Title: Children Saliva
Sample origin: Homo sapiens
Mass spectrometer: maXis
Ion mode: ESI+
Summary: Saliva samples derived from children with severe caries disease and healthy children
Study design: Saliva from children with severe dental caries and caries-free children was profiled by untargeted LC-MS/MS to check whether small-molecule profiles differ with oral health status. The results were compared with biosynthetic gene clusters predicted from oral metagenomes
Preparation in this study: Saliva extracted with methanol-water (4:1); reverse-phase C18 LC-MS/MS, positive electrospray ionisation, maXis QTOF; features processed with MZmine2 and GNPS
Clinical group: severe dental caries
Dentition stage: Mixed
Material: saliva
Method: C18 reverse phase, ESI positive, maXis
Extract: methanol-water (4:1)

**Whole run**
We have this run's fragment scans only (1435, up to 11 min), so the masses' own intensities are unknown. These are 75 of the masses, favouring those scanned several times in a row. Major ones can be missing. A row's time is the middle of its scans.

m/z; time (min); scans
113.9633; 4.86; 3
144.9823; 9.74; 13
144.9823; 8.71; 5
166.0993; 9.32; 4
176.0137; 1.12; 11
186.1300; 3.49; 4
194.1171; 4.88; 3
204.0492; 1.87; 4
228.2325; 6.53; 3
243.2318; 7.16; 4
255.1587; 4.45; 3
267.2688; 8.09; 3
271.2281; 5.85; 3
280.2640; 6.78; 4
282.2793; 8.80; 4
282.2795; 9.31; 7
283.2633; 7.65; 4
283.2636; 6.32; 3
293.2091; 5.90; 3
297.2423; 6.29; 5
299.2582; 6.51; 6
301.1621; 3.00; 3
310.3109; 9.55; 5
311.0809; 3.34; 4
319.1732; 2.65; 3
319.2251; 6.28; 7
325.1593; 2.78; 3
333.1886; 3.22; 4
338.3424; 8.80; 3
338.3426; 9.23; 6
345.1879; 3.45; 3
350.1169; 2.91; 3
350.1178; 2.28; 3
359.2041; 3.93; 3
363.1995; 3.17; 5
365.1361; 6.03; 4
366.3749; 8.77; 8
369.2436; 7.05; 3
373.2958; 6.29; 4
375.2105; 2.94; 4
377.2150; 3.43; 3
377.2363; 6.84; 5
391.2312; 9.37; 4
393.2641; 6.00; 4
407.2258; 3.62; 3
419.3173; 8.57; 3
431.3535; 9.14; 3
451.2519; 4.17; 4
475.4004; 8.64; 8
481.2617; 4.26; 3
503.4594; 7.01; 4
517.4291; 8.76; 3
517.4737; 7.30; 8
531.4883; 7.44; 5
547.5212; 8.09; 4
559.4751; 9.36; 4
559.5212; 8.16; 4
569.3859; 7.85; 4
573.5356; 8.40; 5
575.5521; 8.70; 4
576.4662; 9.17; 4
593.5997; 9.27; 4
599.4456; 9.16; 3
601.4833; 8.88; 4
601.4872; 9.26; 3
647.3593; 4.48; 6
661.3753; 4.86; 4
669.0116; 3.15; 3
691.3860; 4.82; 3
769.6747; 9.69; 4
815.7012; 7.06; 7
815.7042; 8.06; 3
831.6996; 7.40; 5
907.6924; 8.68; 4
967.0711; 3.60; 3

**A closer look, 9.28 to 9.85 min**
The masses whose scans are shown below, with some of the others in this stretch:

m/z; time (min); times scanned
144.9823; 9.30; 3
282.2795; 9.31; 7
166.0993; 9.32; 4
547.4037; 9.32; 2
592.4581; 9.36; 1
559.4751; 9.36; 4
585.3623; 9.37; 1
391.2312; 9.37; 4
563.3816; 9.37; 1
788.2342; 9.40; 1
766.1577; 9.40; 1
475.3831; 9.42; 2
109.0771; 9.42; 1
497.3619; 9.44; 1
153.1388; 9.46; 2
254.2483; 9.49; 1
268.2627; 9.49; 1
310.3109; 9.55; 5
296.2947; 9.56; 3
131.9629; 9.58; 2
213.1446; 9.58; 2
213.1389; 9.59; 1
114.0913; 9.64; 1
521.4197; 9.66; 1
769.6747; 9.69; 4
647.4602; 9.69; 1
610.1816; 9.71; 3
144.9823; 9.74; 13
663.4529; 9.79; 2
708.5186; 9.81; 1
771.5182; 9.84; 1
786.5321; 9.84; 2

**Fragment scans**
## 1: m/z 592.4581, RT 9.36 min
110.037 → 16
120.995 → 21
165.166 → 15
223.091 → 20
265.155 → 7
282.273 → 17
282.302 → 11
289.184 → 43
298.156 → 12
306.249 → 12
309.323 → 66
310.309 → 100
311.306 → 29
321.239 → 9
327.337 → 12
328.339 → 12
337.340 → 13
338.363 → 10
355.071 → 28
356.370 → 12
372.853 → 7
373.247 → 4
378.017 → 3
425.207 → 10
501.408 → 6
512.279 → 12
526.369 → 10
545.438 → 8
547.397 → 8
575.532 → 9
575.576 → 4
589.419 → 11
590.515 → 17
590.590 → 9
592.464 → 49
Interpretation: Ion formula probably C35H62NO6+. This spectrum alone may not be enough to confirm it. Some main peaks are unassigned, so the spectrum may be mixed.

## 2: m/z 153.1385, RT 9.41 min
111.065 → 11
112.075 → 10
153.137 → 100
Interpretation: Ion formula probably C9H17N2+. A better scan would help confirm this.

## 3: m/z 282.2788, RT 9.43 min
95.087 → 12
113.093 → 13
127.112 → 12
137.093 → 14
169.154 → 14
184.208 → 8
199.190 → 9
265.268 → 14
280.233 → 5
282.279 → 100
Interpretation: Ion formula probably C18H36NO+.

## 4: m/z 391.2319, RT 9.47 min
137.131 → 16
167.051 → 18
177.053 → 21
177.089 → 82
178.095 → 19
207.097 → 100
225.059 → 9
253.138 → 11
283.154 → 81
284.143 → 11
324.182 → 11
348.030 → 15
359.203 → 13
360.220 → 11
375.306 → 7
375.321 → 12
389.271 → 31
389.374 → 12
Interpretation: [M+H]+ of C15H30N6O6, probably Hexa(methoxymethyl)melamine, COCN(COC)c1nc(N(COC)COC)nc(N(COC)COC)n1. Class: Organonitrogen compounds.
Candidates for C15H30N6O6 [M+H]+, with the chance of each:
Hexa(methoxymethyl)melamine, COCN(COC)c1nc(N(COC)COC)nc(N(COC)COC)n1 85%
not listed 15%
Assigned peaks:
177.089: C7H9N6+
253.138: C9H21N2O6+
283.154: C13H21N3O4+•
359.203: C14H27N6O5+ (loss of CH4O)

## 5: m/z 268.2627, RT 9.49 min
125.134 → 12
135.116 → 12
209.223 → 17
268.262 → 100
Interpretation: Ion formula probably C17H34NO+. A better scan would help confirm this.

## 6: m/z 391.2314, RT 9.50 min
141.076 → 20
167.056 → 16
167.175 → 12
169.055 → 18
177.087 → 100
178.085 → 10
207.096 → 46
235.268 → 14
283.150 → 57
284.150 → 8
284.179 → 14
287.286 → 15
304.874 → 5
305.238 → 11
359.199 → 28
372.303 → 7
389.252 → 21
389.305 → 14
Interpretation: Likely Hexa(methoxymethyl)melamine, COCN(COC)c1nc(N(COC)COC)nc(N(COC)COC)n1 or a close isomer (C15H30N6O6, [M+H]+). Class: Organonitrogen compounds.
Candidates for C15H30N6O6 [M+H]+, with the chance of each:
Hexa(methoxymethyl)melamine, COCN(COC)c1nc(N(COC)COC)nc(N(COC)COC)n1 45%
not listed 55%
Assigned peaks:
141.076: C5H9N4O+
177.087: C6H13N2O4+
178.085: C10H12NO2+

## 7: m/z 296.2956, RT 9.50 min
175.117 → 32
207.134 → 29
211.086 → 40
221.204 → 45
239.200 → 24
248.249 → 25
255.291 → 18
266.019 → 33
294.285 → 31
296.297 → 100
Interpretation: The ion is C19H38NO+. A better scan would help confirm this. Some main peaks are unassigned, so the spectrum may be mixed.

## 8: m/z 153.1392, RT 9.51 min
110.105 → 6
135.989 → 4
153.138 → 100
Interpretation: Ion formula probably C9H17N2+. A better scan would help confirm this.

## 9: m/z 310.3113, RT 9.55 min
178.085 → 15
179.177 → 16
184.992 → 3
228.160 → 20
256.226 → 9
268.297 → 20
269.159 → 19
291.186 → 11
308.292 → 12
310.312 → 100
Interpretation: Ion formula probably C20H40NO+.

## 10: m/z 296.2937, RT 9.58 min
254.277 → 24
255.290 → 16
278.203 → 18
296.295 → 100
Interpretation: Ion formula probably C19H38NO+. A better scan would help confirm this.

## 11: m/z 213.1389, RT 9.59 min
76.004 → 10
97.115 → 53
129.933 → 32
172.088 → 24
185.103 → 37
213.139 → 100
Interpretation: Ion formula probably C14H17N2+.

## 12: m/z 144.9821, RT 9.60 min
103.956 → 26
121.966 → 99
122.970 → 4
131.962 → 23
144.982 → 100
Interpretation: Probably not a sample metabolite as such: iron adduct ion, FeC3H7NO2+. A better scan would help confirm this.

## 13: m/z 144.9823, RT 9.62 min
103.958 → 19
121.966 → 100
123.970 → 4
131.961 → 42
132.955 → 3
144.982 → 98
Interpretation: Reads as inorganic or metal-containing ion.

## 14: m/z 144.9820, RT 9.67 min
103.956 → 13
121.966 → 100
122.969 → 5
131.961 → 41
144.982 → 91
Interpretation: Probably not a sample metabolite as such: iron adduct ion, FeC3H7NO2+. A better scan would help confirm this.

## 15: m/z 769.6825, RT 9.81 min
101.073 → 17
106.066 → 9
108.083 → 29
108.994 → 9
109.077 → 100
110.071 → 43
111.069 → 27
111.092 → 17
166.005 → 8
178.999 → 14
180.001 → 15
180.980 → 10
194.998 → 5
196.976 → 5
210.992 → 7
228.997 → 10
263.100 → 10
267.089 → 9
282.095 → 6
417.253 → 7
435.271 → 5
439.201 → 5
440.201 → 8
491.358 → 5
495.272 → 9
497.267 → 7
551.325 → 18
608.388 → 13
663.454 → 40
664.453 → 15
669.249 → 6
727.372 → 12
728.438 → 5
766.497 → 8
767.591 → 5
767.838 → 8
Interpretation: Fragments with one fitting formula: 111.092 C6H11N2+, 109.077 C6H9N2+, 106.066 C7H8N+.

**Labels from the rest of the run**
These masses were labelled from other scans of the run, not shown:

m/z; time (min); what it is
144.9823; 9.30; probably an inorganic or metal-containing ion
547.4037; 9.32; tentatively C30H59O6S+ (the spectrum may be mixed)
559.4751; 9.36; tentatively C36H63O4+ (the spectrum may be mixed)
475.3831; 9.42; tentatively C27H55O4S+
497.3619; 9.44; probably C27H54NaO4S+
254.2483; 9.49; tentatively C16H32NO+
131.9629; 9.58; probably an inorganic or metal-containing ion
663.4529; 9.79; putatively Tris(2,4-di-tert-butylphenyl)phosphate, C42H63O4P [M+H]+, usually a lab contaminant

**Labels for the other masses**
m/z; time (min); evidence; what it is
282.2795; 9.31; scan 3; tentatively C18H36NO+
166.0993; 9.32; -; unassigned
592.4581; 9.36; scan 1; tentatively C35H62NO6+ (the spectrum may be mixed)
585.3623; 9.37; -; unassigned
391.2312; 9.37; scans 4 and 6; likely Hexa(methoxymethyl)melamine, C15H30N6O6 [M+H]+, usually a lab contaminant
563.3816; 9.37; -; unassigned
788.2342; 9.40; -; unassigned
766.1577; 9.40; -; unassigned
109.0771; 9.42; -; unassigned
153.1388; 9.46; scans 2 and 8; tentatively C9H17N2+
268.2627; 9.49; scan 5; tentatively C17H34NO+
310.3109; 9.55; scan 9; tentatively C20H40NO+
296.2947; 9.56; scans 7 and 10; probably C19H38NO+ (the spectrum may be mixed)
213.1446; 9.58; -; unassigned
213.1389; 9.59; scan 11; tentatively C14H17N2+
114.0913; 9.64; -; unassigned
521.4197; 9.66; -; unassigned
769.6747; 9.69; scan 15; unassigned
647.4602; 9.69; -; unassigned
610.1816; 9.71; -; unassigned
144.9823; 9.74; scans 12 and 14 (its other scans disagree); probably an iron adduct ion
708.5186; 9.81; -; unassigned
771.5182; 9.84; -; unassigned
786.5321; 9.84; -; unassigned